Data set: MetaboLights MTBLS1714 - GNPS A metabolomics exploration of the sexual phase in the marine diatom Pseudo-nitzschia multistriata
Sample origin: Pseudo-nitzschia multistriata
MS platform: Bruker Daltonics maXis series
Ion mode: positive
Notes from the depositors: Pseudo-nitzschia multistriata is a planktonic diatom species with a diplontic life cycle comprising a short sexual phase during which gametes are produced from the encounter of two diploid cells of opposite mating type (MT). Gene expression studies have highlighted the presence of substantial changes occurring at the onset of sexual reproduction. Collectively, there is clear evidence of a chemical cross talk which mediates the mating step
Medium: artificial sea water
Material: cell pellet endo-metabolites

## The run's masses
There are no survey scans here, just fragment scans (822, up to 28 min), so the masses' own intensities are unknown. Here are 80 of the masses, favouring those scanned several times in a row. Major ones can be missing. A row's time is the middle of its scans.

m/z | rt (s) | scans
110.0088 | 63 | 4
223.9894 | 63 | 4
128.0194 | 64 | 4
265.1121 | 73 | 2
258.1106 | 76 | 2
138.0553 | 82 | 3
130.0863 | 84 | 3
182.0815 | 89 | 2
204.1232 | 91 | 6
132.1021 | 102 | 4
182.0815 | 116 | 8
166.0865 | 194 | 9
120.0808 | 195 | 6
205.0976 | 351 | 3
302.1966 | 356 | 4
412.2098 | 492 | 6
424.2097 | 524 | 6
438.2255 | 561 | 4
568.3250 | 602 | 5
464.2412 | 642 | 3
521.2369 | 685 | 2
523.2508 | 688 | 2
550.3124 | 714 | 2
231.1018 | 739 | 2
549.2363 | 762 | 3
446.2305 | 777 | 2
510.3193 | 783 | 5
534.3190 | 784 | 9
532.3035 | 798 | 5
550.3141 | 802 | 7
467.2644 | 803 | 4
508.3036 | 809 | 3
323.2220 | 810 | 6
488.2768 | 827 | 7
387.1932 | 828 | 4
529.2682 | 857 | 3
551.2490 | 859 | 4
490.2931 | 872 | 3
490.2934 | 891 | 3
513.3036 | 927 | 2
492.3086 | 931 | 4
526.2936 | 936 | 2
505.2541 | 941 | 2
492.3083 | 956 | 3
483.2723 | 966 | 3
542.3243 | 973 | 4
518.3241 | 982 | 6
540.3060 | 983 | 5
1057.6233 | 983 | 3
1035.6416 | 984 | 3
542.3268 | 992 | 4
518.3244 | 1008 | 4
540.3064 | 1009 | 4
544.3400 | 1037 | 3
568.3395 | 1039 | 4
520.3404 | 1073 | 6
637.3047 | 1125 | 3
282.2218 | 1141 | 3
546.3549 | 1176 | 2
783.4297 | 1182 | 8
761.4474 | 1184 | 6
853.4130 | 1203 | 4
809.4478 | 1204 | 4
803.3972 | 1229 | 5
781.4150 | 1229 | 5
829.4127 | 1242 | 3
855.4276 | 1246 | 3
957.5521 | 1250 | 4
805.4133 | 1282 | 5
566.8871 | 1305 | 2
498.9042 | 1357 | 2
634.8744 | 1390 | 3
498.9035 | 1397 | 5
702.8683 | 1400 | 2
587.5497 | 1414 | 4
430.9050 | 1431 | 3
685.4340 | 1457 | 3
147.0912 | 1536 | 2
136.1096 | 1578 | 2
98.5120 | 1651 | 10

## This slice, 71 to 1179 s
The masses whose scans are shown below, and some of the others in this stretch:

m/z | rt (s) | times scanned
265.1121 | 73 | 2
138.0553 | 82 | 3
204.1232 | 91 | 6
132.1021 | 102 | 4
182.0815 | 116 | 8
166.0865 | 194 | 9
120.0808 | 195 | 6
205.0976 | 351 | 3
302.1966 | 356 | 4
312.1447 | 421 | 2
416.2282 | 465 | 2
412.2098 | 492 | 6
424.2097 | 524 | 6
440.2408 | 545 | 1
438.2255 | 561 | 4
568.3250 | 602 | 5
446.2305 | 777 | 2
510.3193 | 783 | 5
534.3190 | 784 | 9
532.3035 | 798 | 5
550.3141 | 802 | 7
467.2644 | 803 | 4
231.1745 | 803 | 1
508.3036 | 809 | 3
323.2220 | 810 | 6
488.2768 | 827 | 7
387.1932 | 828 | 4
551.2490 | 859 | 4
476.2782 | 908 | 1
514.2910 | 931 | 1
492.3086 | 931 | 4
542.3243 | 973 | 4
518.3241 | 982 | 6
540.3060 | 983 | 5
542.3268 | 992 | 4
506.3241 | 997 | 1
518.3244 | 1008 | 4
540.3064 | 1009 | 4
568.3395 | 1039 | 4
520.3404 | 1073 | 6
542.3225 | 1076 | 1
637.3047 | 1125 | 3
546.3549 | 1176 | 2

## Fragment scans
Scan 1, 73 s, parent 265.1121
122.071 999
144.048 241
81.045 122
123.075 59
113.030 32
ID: Composition C12H17N4OS+; not identified further.
Assigned peaks: 144.048 C6H10NOS+; 122.071 C6H8N3+; 81.045 C4H5N2+

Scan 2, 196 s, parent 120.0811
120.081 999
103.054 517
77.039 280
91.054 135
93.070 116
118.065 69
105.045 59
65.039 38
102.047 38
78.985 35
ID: Composition C8H10N+; not identified further.
Assigned peaks: 120.081 C8H10N+ precursor; 103.054 C8H7+; 93.070 C7H9+; 91.054 C7H7+; 77.039 C6H5+; 65.039 C5H5+

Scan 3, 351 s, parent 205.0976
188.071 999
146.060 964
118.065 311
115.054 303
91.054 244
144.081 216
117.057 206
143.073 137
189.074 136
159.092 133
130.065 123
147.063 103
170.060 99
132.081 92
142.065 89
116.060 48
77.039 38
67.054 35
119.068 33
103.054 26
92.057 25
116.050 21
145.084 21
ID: [M+H]+, C11H12N2O2, NC(Cc1c[nH]c2ccccc12)C(=O)O, Tryptophan [level 2].
Assigned peaks: 188.071 C11H10NO2+; 170.060 C11H8NO+; 159.092 C10H11N2+ tryptophan immonium; 146.060 C9H8NO+; 144.081 C10H10N+; 143.073 C10H9N+•; 142.065 C10H8N+; 132.081 C9H10N+ (*Cc1c[nH]c2ccccc12); 130.065 C9H8N+ indolylmethyl (quinolinium); 118.065 C8H8N+ (*c1c[nH]c2ccccc12); 117.057 C8H7N+•; 115.054 C9H7+; 91.054 C7H7+

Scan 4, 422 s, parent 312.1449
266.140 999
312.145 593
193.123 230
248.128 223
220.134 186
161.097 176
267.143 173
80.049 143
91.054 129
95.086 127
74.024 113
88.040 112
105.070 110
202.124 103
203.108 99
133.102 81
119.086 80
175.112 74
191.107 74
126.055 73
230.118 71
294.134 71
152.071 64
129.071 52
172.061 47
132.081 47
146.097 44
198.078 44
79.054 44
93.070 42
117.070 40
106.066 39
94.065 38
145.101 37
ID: Putatively 3-Pyrrolidineacetic acid, 2-carboxy-4-[(1Z,3E,5R)-5-carboxy-1-methyl-1,3-hexadien-1-yl]-, (2S,3S,4S)- (C15H21NO6, [M+H]+): CC(=CC=CC(C)C(=O)O)C1CNC(C(=O)O)C1CC(=O)O.
Assigned peaks: 312.145 C15H22NO6+ precursor; 294.134 C15H20NO5+; 266.140 C14H20NO4+; 248.128 C14H18NO3+; 230.118 C14H16NO2+; 220.134 C13H18NO2+; 203.108 C13H15O2+; 202.124 C13H16NO+; 193.123 C12H17O2+; 191.107 C12H15O2+; 175.112 C12H15O+; 172.061 C7H10NO4+ (*C1CNC(C(=O)O)C1CC(=O)O); 161.097 C11H13O+; 152.071 C8H10NO2+; 145.101 C11H13+; 133.102 C10H13+; 126.055 C6H8NO2+; 119.086 C9H11+; 95.086 C7H11+; 94.065 C6H8N+; 88.040 C3H6NO2+; 80.049 C5H6N+; 74.024 C2H4NO2+

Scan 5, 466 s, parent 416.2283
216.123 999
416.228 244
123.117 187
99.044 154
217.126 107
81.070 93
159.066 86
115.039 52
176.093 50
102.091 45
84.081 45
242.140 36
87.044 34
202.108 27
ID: C20H34NO8+; most likely C20H33NO8 as [M+H]+. No structure assigned.
Assigned peaks: 416.228 C20H34NO8+ precursor; 216.123 C10H18NO4+; 176.093 C7H14NO4+; 159.066 C7H11O4+; 123.117 C9H15+; 115.039 C5H7O3+; 102.091 C5H12NO+; 99.044 C5H7O2+; 84.081 C5H10N+; 81.070 C6H9+

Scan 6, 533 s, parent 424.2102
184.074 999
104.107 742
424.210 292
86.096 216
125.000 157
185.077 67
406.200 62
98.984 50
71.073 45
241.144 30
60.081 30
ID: C18H35NO8P+; most likely C18H34NO8P as [M+H]+. No structure assigned.
Assigned peaks: 424.210 C18H35NO8P+ precursor; 406.200 C18H33NO7P+; 184.074 C5H15NO4P+; 125.000 C2H6O4P+; 104.107 C5H14NO+; 98.984 H4O4P+; 86.096 C5H12N+

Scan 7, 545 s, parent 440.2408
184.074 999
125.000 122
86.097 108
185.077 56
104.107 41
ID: Lipid PC 11:0 (C19H38NO8P, [M+H]+); chains and positions are not fixed.
Assigned peaks: 184.074 C5H15NO4P+; 125.000 C2H6O4P+; 104.107 C5H14NO+; 86.097 C5H12N+

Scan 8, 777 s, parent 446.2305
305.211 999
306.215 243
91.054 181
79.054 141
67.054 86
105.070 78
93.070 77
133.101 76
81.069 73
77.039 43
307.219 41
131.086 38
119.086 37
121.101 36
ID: [M+H]+ of LPE 16:4, C21H36NO7P (rule-based lipid annotation).
Assigned peaks: 305.211 C19H29O3+; 133.101 C10H13+; 105.070 C8H9+; 93.070 C7H9+; 91.054 C7H7+; 81.069 C6H9+; 79.054 C6H7+; 77.039 C6H5+; 67.054 C5H7+

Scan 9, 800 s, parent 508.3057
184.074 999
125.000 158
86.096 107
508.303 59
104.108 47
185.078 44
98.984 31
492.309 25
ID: Composition C24H47NO8P+; not identified further.
Assigned peaks: 508.303 C24H47NO8P+ precursor; 184.074 C5H15NO4P+; 125.000 C2H6O4P+; 104.108 C5H14NO+; 86.096 C5H12N+

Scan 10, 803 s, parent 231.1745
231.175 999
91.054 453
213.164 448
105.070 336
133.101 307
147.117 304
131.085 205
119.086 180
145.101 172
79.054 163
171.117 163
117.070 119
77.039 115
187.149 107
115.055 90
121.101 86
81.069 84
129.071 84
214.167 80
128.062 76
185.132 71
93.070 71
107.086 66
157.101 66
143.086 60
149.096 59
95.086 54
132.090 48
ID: Composition C16H23O+; not identified further.
Assigned peaks: 231.175 C16H23O+ precursor; 213.164 C16H21+; 187.149 C14H19+; 185.132 C14H17+; 171.117 C13H15+; 157.101 C12H13+; 149.096 C10H13O+; 147.117 C11H15+; 145.101 C11H13+; 143.086 C11H11+; 133.101 C10H13+; 131.085 C10H11+; 129.071 C10H9+; 128.062 C10H8+•; 121.101 C9H13+; 119.086 C9H11+; 117.070 C9H9+; 115.055 C9H7+; 107.086 C8H11+; 105.070 C8H9+; 95.086 C7H11+; 93.070 C7H9+; 91.054 C7H7+; 81.069 C6H9+; 79.054 C6H7+; 77.039 C6H5+

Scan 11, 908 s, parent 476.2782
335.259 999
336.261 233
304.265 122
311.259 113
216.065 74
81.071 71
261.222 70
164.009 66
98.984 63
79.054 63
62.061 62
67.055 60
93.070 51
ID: lysophosphatidylethanolamine; LPE 18:3; C23H42NO7P; [M+H]+. The chain is known only by its carbons and double bonds.
Assigned peaks: 335.259 C21H35O3+; 311.259 C19H35O3+; 304.265 C20H34NO+; 261.222 C18H29O+; 98.984 H4O4P+; 93.070 C7H9+; 81.071 C6H9+; 79.054 C6H7+; 67.055 C5H7+; 62.061 C2H8NO+

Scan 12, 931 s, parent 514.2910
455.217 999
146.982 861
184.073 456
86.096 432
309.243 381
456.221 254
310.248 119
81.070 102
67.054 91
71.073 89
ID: Lipid LPC 16:2 (C24H46NO7P, [M+Na]+); chains and positions are not fixed.
Assigned peaks: 455.217 C21H37NaO7P+; 309.243 C19H33O3+; 146.982 C2H5NaO4P+; 86.096 C5H12N+; 81.070 C6H9+; 67.054 C5H7+

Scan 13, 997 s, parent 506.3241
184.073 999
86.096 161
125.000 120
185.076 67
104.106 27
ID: Fragments are those of a lysophosphatidylcholine. Mass fits LPC 17:2, C25H48NO7P, as [M+H]+.
Assigned peaks: 184.073 C5H15NO4P+; 125.000 C2H6O4P+; 86.096 C5H12N+

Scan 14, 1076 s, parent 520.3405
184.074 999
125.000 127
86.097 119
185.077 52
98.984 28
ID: [M+H]+ of LPC 18:2, C26H50NO7P; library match, given at the level the spectrum supports.
Assigned peaks: 184.074 C5H15NO4P+; 125.000 C2H6O4P+; 98.984 H4O4P+; 86.097 C5H12N+

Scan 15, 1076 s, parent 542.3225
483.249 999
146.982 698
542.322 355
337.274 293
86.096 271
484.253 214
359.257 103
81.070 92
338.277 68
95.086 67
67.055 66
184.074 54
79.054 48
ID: Appears at about the same time as scan 14, and together they fit one molecule, C26H50NO7P, as [M+H]+ there and [M+Na]+ here. That would make the ion C26H50NNaO7P+.
Assigned peaks: 542.322 C26H50NNaO7P+ precursor; 483.249 C23H41NaO7P+; 337.274 C21H37O3+; 146.982 C2H5NaO4P+; 95.086 C7H11+; 86.096 C5H12N+; 81.070 C6H9+; 79.054 C6H7+; 67.055 C5H7+

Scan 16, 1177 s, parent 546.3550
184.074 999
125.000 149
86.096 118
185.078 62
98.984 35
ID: Composition C28H53NO7P+; not identified further. Class: Glycerophospholipids.
Assigned peaks: 184.074 C5H15NO4P+; 125.000 C2H6O4P+; 86.096 C5H12N+

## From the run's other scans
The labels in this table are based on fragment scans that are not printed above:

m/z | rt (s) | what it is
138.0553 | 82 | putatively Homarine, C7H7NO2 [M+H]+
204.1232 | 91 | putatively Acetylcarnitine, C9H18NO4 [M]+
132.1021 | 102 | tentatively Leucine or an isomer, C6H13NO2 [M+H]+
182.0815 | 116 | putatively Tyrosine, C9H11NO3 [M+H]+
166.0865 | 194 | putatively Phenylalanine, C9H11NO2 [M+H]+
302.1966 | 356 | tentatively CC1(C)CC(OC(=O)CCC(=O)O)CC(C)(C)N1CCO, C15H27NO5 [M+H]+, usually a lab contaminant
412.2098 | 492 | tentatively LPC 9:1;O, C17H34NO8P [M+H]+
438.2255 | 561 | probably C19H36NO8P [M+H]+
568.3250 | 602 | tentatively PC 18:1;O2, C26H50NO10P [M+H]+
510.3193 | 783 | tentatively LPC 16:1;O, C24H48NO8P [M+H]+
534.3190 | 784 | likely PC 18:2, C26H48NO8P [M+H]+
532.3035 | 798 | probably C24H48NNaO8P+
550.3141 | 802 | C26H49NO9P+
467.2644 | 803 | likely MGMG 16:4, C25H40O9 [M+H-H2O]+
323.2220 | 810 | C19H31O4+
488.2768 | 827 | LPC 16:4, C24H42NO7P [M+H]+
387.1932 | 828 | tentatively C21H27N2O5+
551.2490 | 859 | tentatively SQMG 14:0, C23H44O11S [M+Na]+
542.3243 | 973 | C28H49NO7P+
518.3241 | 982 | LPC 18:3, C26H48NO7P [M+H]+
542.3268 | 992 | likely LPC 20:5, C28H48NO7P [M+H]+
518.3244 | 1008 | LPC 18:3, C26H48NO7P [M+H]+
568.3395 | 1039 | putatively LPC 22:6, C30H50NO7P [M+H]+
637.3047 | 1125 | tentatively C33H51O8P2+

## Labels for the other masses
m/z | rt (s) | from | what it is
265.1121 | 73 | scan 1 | C12H17N4OS+
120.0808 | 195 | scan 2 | C8H10N+
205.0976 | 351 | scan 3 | putatively Tryptophan, C11H12N2O2 [M+H]+
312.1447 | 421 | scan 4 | putatively 3-Pyrrolidineacetic acid, 2-carboxy-4-[(1Z,3E,5R)-5-carboxy-1-methyl-1,3-hexadien-1-yl]-, (2S,3S,4S)-, C15H21NO6 [M+H]+
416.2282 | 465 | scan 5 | probably C20H33NO8 [M+H]+
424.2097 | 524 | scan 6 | probably C18H34NO8P [M+H]+
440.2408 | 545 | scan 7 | PC 11:0, C19H38NO8P [M+H]+
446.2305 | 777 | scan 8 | LPE 16:4, C21H36NO7P [M+H]+
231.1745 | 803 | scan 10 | C16H23O+
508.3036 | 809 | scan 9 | C24H47NO8P+
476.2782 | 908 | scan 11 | LPE 18:3, C23H42NO7P [M+H]+
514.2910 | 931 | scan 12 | LPC 16:2, C24H46NO7P [M+Na]+
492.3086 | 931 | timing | probably [M+H]+ of the molecule that gives 514.2910 (LPC 16:2)
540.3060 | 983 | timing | probably [M+Na]+ of the molecule that gives 518.3241 (LPC 18:3)
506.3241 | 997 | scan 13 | LPC 17:2, C25H48NO7P [M+H]+
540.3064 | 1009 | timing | probably [M+Na]+ of the molecule that gives 518.3244 (LPC 18:3)
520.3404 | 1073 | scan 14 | putatively LPC 18:2, C26H50NO7P [M+H]+
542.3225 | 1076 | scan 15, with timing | probably [M+Na]+ of the molecule that gives 520.3404 (putatively LPC 18:2)
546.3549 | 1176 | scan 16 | C28H53NO7P+

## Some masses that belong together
- At 931 s, 2 masses probably come from one molecule, LPC 16:2 (C24H46NO7P): 514.2910 [M+Na]+ and 492.3086 [M+H]+.
- At 982 s, 2 masses probably come from one molecule, LPC 18:3 (C26H48NO7P): 518.3241 [M+H]+ and 540.3060 [M+Na]+.
- At 1008 s, 2 masses probably come from one molecule, LPC 18:3 (C26H48NO7P): 518.3244 [M+H]+ and 540.3064 [M+Na]+.
- At 1073 s, 2 masses probably come from one molecule, putatively LPC 18:2 (C26H50NO7P): 520.3404 [M+H]+ and 542.3225 [M+Na]+.